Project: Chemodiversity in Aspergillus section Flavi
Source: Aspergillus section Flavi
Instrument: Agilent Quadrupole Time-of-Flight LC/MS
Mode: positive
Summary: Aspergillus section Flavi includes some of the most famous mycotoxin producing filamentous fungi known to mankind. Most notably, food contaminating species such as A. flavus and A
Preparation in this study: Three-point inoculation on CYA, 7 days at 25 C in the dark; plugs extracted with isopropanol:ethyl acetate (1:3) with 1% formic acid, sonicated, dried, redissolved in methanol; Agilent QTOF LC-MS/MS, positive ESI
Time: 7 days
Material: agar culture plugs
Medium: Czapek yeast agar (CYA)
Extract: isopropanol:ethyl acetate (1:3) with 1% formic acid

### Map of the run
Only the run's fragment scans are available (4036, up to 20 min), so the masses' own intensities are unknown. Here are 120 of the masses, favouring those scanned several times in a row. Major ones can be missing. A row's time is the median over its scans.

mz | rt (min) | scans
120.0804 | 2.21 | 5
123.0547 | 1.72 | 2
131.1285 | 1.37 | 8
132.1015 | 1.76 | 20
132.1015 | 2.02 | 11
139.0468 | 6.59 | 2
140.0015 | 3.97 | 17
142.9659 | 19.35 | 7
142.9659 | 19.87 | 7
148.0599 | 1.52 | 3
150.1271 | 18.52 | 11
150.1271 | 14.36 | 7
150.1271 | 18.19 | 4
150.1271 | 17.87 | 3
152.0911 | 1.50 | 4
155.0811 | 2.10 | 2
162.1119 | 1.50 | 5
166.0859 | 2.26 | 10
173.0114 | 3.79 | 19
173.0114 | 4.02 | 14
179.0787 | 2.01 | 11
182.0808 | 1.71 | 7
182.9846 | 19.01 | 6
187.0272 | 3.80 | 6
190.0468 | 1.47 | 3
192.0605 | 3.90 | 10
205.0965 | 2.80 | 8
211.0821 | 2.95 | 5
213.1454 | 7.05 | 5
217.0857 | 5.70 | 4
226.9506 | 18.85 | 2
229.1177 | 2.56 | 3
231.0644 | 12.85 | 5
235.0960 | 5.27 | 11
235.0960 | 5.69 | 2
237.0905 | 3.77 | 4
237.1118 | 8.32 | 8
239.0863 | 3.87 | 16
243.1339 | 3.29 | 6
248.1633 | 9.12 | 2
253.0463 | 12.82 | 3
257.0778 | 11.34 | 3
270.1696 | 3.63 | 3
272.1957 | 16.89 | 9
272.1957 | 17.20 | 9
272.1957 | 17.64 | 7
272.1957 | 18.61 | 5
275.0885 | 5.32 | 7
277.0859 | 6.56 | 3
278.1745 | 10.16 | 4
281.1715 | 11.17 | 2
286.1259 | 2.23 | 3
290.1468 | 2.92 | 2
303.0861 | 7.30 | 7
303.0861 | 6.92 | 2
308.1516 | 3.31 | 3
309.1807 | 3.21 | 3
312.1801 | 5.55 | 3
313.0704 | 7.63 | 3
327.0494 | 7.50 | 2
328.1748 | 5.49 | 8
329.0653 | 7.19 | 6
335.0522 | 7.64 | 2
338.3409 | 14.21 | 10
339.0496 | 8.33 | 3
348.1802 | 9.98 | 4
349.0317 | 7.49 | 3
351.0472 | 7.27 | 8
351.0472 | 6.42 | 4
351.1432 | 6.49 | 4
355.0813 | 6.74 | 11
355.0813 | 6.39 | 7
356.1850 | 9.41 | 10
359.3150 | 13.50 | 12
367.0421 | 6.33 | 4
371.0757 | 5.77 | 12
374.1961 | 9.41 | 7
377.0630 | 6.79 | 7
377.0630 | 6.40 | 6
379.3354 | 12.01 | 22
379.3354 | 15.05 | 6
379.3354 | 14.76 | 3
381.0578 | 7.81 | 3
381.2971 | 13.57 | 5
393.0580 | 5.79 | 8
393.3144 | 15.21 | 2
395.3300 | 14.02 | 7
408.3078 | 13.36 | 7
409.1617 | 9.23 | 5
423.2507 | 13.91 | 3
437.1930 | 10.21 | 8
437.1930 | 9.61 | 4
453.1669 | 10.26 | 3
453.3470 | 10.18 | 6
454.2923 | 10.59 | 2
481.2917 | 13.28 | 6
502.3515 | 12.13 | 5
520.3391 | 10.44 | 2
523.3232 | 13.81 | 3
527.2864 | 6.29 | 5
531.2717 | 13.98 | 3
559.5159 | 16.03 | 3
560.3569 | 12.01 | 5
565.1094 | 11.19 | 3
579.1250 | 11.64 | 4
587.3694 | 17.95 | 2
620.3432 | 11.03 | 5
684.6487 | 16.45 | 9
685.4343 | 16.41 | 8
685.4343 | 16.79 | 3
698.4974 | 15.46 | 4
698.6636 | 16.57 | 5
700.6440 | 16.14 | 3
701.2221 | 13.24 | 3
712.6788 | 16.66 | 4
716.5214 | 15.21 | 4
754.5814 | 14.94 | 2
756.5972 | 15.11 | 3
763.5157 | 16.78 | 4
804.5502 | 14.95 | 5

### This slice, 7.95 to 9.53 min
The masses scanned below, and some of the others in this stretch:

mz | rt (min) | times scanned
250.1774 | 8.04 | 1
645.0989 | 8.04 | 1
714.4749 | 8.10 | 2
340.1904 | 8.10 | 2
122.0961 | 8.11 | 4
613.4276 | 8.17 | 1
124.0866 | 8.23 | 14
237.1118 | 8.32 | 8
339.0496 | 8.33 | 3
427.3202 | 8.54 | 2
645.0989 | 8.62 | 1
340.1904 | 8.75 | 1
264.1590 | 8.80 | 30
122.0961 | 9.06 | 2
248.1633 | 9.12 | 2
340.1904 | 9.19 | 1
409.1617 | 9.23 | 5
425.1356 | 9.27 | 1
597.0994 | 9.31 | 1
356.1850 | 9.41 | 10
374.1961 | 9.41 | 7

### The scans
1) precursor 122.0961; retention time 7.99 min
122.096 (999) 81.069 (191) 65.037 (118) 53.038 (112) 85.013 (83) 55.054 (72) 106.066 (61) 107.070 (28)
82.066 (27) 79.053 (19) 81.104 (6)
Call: The ion is C8H12N+. (p = 1.00).
Annotated peaks:
  122.096 C8H12N+ (precursor)
  106.066 C7H8N+
  82.066 C5H8N+
  81.069 C6H9+
  79.053 C6H7+
  55.054 C4H7+
  53.038 C4H5+

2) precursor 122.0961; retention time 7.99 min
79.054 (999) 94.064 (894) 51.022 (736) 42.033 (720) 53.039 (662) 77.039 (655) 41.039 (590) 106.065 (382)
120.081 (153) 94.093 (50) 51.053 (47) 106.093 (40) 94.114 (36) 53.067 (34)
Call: The ion is C8H12N+. (p = 1.00).
Annotated peaks:
  106.065 C7H8N+
  94.064 C6H8N+
  79.054 C6H7+
  77.039 C6H5+
  53.039 C4H5+
  51.022 C4H3+
  42.033 C2H4N+
  41.039 C3H5+

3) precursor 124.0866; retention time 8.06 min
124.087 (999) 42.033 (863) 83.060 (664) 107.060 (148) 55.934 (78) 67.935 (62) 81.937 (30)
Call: The ion is C6H10N3+. (p = 1.00).
Annotated peaks:
  124.087 C6H10N3+ (precursor)
  107.060 C6H7N2+
  83.060 C4H7N2+
  42.033 C2H4N+

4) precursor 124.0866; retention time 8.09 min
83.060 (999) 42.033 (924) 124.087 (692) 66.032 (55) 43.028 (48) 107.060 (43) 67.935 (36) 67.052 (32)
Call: The ion is C6H10N3+. (p = 1.00).
Annotated peaks:
  124.087 C6H10N3+ (precursor)
  107.060 C6H7N2+
  83.060 C4H7N2+
  42.033 C2H4N+

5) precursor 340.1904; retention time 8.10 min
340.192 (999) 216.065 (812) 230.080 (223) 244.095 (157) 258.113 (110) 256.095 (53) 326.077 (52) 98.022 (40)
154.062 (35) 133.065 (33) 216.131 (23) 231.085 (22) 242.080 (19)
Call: The ion is C21H26NO3+. (p = 1.00).
Annotated peaks:
  340.192 C21H26NO3+ (precursor)
  258.113 C15H16NO3+
  256.095 C15H14NO3+
  230.080 C13H12NO3+
  216.065 C12H10NO3+
  133.065 C9H9O+

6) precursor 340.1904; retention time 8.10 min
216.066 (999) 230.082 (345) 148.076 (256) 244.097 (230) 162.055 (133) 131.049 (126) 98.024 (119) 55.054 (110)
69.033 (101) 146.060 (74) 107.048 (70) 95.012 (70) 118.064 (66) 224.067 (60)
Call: The ion is C21H26NO3+. This scan alone may not settle the call. (p = 0.98).
Annotated peaks:
  244.097 C14H14NO3+
  230.082 C13H12NO3+
  216.066 C12H10NO3+
  162.055 C9H8NO2+
  148.076 C9H10NO+
  146.060 C9H8NO+
  131.049 C9H7O+
  118.064 C8H8N+
  98.024 C4H4NO2+
  95.012 C5H3O2+
  69.033 C4H5O+
  55.054 C4H7+

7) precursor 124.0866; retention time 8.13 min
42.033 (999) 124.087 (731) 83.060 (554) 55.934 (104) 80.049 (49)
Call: The ion is C6H10N3+. (p = 1.00).
Annotated peaks:
  124.087 C6H10N3+ (precursor)
  83.060 C4H7N2+
  80.049 C5H6N+
  42.033 C2H4N+

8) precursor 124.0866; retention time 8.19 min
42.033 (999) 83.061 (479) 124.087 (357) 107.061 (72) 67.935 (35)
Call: The ion is C6H10N3+. (p = 1.00).
Annotated peaks:
  124.087 C6H10N3+ (precursor)
  83.061 C4H7N2+
  42.033 C2H4N+

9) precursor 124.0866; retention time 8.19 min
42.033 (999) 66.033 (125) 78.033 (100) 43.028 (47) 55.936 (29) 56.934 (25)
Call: C6H10N3+; most likely C6H9N3 as [M+H]+. No structure assigned. (p = 0.95).
Annotated peaks:
  78.033 C5H4N+
  66.033 C4H4N+
  42.033 C2H4N+
Candidates for C6H9N3 [M+H]+, with the chance of each:
  2,4,6-trimethyl-1,3,5-triazine, Cc1nc(C)nc(C)n1 (0.17)
  2-amino-4,6-dimethylpyrimidine, Cc1cc(C)nc(N)n1 (0.05)
  Cyanomethine, Cc1cc(N)nc(C)n1 (0.04)
  none of these (0.74)

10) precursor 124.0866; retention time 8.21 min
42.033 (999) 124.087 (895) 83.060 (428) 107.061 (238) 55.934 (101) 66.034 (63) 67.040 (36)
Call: The ion is C6H10N3+. (p = 1.00).
Annotated peaks:
  124.087 C6H10N3+ (precursor)
  107.061 C6H7N2+
  83.060 C4H7N2+
  66.034 C4H4N+
  42.033 C2H4N+

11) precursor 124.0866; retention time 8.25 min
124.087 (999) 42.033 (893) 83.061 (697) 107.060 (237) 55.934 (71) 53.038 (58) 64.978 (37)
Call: The ion is C6H10N3+. (p = 1.00).
Annotated peaks:
  124.087 C6H10N3+ (precursor)
  107.060 C6H7N2+
  83.061 C4H7N2+
  53.038 C4H5+
  42.033 C2H4N+

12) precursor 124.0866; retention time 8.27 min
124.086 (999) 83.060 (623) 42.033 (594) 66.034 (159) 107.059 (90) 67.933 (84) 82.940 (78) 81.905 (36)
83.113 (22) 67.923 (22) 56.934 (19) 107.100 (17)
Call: The ion is C6H10N3+. (p = 1.00).
Annotated peaks:
  124.086 C6H10N3+ (precursor)
  107.059 C6H7N2+
  83.060 C4H7N2+
  66.034 C4H4N+
  42.033 C2H4N+

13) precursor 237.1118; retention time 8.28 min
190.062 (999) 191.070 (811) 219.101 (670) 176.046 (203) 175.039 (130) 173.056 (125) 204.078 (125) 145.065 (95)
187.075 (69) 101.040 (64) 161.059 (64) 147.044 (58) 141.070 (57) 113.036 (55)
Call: C13H17O4+; most likely C13H16O4 as [M+H]+. No structure assigned. (p = 0.93).
Annotated peaks:
  219.101 C13H15O3+
  204.078 C12H12O3+•
  191.070 C11H11O3+
  190.062 C11H10O3+•
  187.075 C12H11O2+
  175.039 C10H7O3+
  161.059 C10H9O2+
  147.044 C9H7O2+
  145.065 C10H9O+
  141.070 C11H9+

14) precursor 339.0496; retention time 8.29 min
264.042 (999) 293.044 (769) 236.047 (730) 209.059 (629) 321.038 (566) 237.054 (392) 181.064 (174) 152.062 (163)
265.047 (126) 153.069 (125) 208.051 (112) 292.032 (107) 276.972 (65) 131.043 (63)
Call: C18H11O7+; most likely C18H10O7 as [M+H]+. No structure assigned. (p = 0.96).
Annotated peaks:
  293.044 C17H9O5+
  237.054 C15H9O3+
  236.047 C15H8O3+•
  209.059 C14H9O2+
  208.051 C14H8O2+•
  152.062 C12H8+•

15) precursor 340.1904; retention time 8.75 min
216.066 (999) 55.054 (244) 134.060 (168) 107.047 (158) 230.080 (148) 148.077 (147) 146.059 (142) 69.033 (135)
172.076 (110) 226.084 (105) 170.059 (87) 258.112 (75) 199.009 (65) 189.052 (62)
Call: Best ion formula, uncertain: C21H26NO3+. (p = 0.76).
Annotated peaks:
  258.112 C15H16NO3+
  230.080 C13H12NO3+
  216.066 C12H10NO3+
  172.076 C11H10NO+
  170.059 C11H8NO+
  134.060 C8H8NO+
  69.033 C4H5O+
  55.054 C4H7+

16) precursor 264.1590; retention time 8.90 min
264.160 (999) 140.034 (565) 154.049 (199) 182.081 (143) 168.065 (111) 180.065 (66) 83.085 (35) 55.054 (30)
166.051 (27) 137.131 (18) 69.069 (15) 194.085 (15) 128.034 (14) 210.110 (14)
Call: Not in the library, but it fragments like 2-hydroxy-6,6a,8,10-tetramethyl-6,7,8,9,10,10a-hexahydroisochromeno[4,3-c]pyridin-1-one (CC1CC(C)C2c3c(ccn(O)c3=O)OC(C)C2(C)C1) offset by -14.0157 = -CH2. Likely C15H21NO3, observed as [M+H]+. Most simply one CH2 fewer (demethylated form or lower homolog), position undetermined. The link is tentative.
Annotated peaks:
  264.160 C15H22NO3+ (precursor)
  182.081 C9H12NO3+
  180.065 C9H10NO3+
  168.065 C8H10NO3+
  154.049 C7H8NO3+
  140.034 C6H6NO3+

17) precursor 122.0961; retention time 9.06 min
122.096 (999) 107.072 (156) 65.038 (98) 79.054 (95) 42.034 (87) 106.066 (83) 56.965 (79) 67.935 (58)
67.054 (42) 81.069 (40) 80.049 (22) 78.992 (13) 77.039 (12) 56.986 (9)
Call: [M+H]+ of C8H11N; a weak lead is 2,4,6-Trimethylpyridine, Cc1cc(C)nc(C)c1 or something close to it. (p = 0.51). Likely class: Pyridines and derivatives.
Annotated peaks:
  122.096 C8H12N+ (precursor)
  107.072 C7H9N+•
  81.069 C6H9+
  80.049 C5H6N+
  79.054 C6H7+
  77.039 C6H5+
  67.054 C5H7+
  65.038 C5H5+
  42.034 C2H4N+
Candidates for C8H11N [M+H]+, with the chance of each:
  2,4,6-Trimethylpyridine, Cc1cc(C)nc(C)c1 (0.44)
  2,3,6-trimethylpyridine, Cc1ccc(C)c(C)n1 (0.05)
  none of these (0.51)

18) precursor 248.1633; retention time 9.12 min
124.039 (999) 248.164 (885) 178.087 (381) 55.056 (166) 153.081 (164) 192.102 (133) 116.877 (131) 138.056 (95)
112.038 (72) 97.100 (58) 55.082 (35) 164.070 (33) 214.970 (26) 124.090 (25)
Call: C15H22NO2+; most likely C15H21NO2 as [M+H]+. No structure assigned. (p = 0.88).
Annotated peaks:
  248.164 C15H22NO2+ (precursor)
  192.102 C11H14NO2+
  178.087 C10H12NO2+
  124.039 C6H6NO2+
  97.100 C7H13+
Candidates for C15H21NO2 [M+H]+, with the chance of each:
  Ciclonicate, CC1CC(OC(=O)c2cccnc2)CC(C)(C)C1 (0.32)
  C=CC1CC(C)CC(C)C1c1c(O)cc[nH]c1=O (0.05)
  CC1CCC2C(C1)c1c([nH]ccc1=O)OC2(C)C (0.04)
  none of these (0.59)

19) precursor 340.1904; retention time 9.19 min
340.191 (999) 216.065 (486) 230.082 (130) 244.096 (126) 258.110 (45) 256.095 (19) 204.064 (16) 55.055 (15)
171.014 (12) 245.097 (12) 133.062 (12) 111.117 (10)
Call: The ion is C21H26NO3+. (p = 1.00).
Annotated peaks:
  340.191 C21H26NO3+ (precursor)
  244.096 C14H14NO3+
  216.065 C12H10NO3+

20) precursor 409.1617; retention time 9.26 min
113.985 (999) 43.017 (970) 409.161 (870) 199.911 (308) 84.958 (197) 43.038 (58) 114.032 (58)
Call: Best ion formula, uncertain: C22H26NaO6+. This scan alone may not settle the call.

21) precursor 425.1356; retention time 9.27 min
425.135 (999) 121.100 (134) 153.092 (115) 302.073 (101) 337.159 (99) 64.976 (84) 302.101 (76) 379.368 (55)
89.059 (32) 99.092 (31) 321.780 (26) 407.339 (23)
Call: Fragments with one fitting formula: 121.100 C9H13+, 99.092 C5H11N2+, 89.059 C4H9O2+.

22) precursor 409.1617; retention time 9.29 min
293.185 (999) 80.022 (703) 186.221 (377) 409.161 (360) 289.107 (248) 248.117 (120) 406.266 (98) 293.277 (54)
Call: Best ion formula, uncertain: C22H26NaO6+. This scan alone may not settle the call.

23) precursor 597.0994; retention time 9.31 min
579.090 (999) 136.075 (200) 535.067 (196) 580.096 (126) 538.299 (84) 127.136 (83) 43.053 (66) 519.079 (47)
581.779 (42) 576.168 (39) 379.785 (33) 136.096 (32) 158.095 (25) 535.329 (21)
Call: Precursor loses H2O to 579.090. Candidate ion formulas, none certain: C18H26N2NaO19+, score 0.09.

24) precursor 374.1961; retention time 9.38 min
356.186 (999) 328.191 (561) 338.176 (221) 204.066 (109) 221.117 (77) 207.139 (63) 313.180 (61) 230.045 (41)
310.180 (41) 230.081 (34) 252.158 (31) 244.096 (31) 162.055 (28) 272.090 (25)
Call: Likely CC=CCC(C)CC(C)C(O)=C1C(=O)NC(C(O)c2ccc(O)cc2)C1=O (C21H27NO5, [M+H]+). (p = 0.83).
Annotated peaks:
  356.186 C21H26NO4+
  338.176 C21H24NO3+
  328.191 C20H26NO3+
  313.180 C20H25O3+
  310.180 C20H24NO2+
  230.045 C12H8NO4+
  221.117 C13H17O3+
  207.139 C13H19O2+
  204.066 C11H10NO3+
Candidates for C21H27NO5 [M+H]+, with the chance of each:
  CC=CCC(C)CC(C)C(O)=C1C(=O)NC(C(O)c2ccc(O)cc2)C1=O (0.83)
  none of these (0.17)

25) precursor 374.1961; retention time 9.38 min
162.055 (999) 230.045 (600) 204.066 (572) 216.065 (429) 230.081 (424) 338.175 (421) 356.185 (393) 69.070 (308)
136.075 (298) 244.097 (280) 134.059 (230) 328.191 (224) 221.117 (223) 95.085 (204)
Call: Likely CC=CCC(C)CC(C)C(O)=C1C(=O)NC(C(O)c2ccc(O)cc2)C1=O (C21H27NO5, [M+H]+). (p = 0.72).
Annotated peaks:
  356.185 C21H26NO4+
  338.175 C21H24NO3+
  328.191 C20H26NO3+
  244.097 C14H14NO3+
  230.081 C13H12NO3+
  230.045 C12H8NO4+
  221.117 C13H17O3+
  216.065 C12H10NO3+
  204.066 C11H10NO3+
  162.055 C9H8NO2+
  136.075 C8H10NO+ tyrosine immonium
  134.059 C8H8NO+
  95.085 C7H11+
  69.070 C5H9+
Candidates for C21H27NO5 [M+H]+, with the chance of each:
  CC=CCC(C)CC(C)C(O)=C1C(=O)NC(C(O)c2ccc(O)cc2)C1=O (0.72)
  none of these (0.28)

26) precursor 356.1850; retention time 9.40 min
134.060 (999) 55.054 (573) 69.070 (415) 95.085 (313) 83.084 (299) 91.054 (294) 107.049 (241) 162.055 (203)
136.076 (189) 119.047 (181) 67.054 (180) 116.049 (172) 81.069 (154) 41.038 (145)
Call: The ion is C21H26NO4+. (p = 0.99).
Annotated peaks:
  162.055 C9H8NO2+
  136.076 C8H10NO+
  134.060 C8H8NO+
  116.049 C8H6N+
  107.049 C7H7O+
  95.085 C7H11+
  91.054 C7H7+
  81.069 C6H9+
  69.070 C5H9+
  67.054 C5H7+
  55.054 C4H7+
  41.038 C3H5+

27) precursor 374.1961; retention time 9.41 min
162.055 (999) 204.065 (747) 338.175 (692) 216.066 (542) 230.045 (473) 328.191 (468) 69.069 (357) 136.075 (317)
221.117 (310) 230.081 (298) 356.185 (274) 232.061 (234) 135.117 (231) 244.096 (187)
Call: Likely CC=CCC(C)CC(C)C(O)=C1C(=O)NC(C(O)c2ccc(O)cc2)C1=O (C21H27NO5, [M+H]+). (p = 0.72).
Annotated peaks:
  356.185 C21H26NO4+
  338.175 C21H24NO3+
  328.191 C20H26NO3+
  244.096 C14H14NO3+
  230.081 C13H12NO3+
  230.045 C12H8NO4+
  221.117 C13H17O3+
  216.066 C12H10NO3+
  204.065 C11H10NO3+
  162.055 C9H8NO2+
  136.075 C8H10NO+ tyrosine immonium
  135.117 C10H15+
  69.069 C5H9+
Candidates for C21H27NO5 [M+H]+, with the chance of each:
  CC=CCC(C)CC(C)C(O)=C1C(=O)NC(C(O)c2ccc(O)cc2)C1=O (0.72)
  none of these (0.28)

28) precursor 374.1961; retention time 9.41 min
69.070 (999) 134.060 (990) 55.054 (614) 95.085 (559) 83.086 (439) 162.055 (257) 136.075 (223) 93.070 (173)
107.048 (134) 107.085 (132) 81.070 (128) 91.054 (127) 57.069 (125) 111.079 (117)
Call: [M+H]+ of C21H27NO5; a weak lead is CC=CCC(C)CC(C)C(O)=C1C(=O)NC(C(O)c2ccc(O)cc2)C1=O or something close to it. (p = 0.63).
Annotated peaks:
  162.055 C9H8NO2+
  136.075 C8H10NO+
  134.060 C8H8NO+
  107.085 C8H11+
  107.048 C7H7O+
  95.085 C7H11+
  93.070 C7H9+
  91.054 C7H7+
  83.086 C6H11+
  81.070 C6H9+
  69.070 C5H9+
  57.069 C4H9+
  55.054 C4H7+
Candidates for C21H27NO5 [M+H]+, with the chance of each:
  CC=CCC(C)CC(C)C(O)=C1C(=O)NC(C(O)c2ccc(O)cc2)C1=O (0.42)
  O=C(O)CCCCCCCCCCC1=NC(=Cc2ccc(O)cc2)C(=O)O1 (in silico) (0.07)
  none of these (0.51)

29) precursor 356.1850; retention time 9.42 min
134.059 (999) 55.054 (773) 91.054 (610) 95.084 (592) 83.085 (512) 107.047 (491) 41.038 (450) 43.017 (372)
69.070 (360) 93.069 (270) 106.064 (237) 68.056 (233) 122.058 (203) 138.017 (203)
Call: Best ion formula, uncertain: C21H26NO4+. (p = 0.85).
Annotated peaks:
  134.059 C8H8NO+
  95.084 C7H11+
  93.069 C7H9+
  91.054 C7H7+
  83.085 C6H11+
  69.070 C5H9+
  55.054 C4H7+
  43.017 C2H3O+
  41.038 C3H5+

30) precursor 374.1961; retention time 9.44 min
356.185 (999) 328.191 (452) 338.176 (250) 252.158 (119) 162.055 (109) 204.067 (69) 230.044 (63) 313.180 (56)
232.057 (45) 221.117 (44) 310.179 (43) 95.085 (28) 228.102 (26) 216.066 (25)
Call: Likely CC=CCC(C)CC(C)C(O)=C1C(=O)NC(C(O)c2ccc(O)cc2)C1=O (C21H27NO5, [M+H]+). (p = 0.82).
Annotated peaks:
  356.185 C21H26NO4+
  338.176 C21H24NO3+
  328.191 C20H26NO3+
  313.180 C20H25O3+
  310.179 C20H24NO2+
  252.158 C14H22NO3+ (*C1NC(=O)C(=C(O)C(C)CC(C)CC=CC)C1=O)
  230.044 C12H8NO4+
  221.117 C13H17O3+
  162.055 C9H8NO2+
Candidates for C21H27NO5 [M+H]+, with the chance of each:
  CC=CCC(C)CC(C)C(O)=C1C(=O)NC(C(O)c2ccc(O)cc2)C1=O (0.82)
  none of these (0.18)

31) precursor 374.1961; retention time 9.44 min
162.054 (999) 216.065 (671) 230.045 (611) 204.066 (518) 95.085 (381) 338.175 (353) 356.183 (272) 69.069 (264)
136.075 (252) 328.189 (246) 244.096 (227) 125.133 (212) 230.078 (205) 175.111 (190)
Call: Likely CC=CCC(C)CC(C)C(O)=C1C(=O)NC(C(O)c2ccc(O)cc2)C1=O (C21H27NO5, [M+H]+). (p = 0.71).
Annotated peaks:
  338.175 C21H24NO3+
  328.189 C20H26NO3+
  244.096 C14H14NO3+
  230.045 C12H8NO4+
  216.065 C12H10NO3+
  204.066 C11H10NO3+
  175.111 C12H15O+
  162.054 C9H8NO2+
  136.075 C8H10NO+ tyrosine immonium
  125.133 C9H17+ (*C(C)CC(C)CC=CC)
  95.085 C7H11+
  69.069 C5H9+
Candidates for C21H27NO5 [M+H]+, with the chance of each:
  CC=CCC(C)CC(C)C(O)=C1C(=O)NC(C(O)c2ccc(O)cc2)C1=O (0.71)
  none of these (0.29)

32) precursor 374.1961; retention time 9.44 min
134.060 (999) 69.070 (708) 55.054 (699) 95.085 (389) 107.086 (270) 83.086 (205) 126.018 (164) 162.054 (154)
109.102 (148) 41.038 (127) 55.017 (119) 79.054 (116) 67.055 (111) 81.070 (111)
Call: [M+H]+ of C21H27NO5; a weak lead is CC=CCC(C)CC(C)C(O)=C1C(=O)NC(C(O)c2ccc(O)cc2)C1=O or something close to it. (p = 0.63).
Annotated peaks:
  162.054 C9H8NO2+
  134.060 C8H8NO+
  126.018 C5H4NO3+
  109.102 C8H13+
  107.086 C8H11+
  95.085 C7H11+
  83.086 C6H11+
  81.070 C6H9+
  79.054 C6H7+
  69.070 C5H9+
  67.055 C5H7+
  55.054 C4H7+
  55.017 C3H3O+
  41.038 C3H5+
Candidates for C21H27NO5 [M+H]+, with the chance of each:
  CC=CCC(C)CC(C)C(O)=C1C(=O)NC(C(O)c2ccc(O)cc2)C1=O (0.42)
  O=C(O)CCCCCCCCCCC1=NC(=Cc2ccc(O)cc2)C(=O)O1 (in silico) (0.07)
  none of these (0.51)

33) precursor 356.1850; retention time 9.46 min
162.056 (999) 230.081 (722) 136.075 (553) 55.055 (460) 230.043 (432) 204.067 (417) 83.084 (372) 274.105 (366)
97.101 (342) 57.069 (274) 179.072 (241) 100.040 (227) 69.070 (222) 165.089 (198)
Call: The ion is C21H26NO4+.

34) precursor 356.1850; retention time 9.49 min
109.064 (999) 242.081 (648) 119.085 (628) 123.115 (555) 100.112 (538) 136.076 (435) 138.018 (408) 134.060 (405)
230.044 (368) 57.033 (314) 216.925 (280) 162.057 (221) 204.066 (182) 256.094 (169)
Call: Best ion formula, uncertain: C21H26NO4+. (p = 0.78).
Annotated peaks:
  242.081 C14H12NO3+
  230.044 C12H8NO4+
  138.018 C6H4NO3+
  136.076 C8H10NO+
  134.060 C8H8NO+
  119.085 C9H11+
  109.064 C7H9O+
  100.112 C6H14N+
  57.033 C3H5O+

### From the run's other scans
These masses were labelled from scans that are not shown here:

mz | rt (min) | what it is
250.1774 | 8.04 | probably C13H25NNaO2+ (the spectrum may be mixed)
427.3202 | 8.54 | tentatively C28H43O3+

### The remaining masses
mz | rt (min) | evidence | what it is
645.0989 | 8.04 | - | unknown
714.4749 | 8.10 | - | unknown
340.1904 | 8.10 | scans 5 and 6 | C21H26NO3+
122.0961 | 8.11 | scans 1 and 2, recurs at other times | C8H12N+ (perhaps background, or a peak's tail)
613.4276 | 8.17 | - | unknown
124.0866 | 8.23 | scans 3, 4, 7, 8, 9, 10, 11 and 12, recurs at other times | probably C6H9N3 [M+H]+ (perhaps background, or a peak's tail)
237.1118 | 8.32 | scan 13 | probably C13H16O4 [M+H]+
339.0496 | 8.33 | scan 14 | probably C18H10O7 [M+H]+
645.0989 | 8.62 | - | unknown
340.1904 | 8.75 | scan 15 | tentatively C21H26NO3+
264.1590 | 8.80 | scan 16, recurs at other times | probably C15H21NO3 [M+H]+ (perhaps background, or a peak's tail)
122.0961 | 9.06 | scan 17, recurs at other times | tentatively 2,4,6-Trimethylpyridine or an isomer, C8H11N [M+H]+, usually a lab contaminant (perhaps background, or a peak's tail)
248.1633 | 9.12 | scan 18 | probably C15H21NO2 [M+H]+
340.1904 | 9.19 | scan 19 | C21H26NO3+
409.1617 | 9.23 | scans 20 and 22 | tentatively C22H26NaO6+
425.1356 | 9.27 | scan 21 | unknown
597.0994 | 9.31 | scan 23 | unknown
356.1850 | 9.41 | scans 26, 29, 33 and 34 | C21H26NO4+
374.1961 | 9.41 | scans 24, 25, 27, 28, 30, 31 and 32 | likely CC=CCC(C)CC(C)C(O)=C1C(=O)NC(C(O)c2ccc(O)cc2)C1=O, C21H27NO5 [M+H]+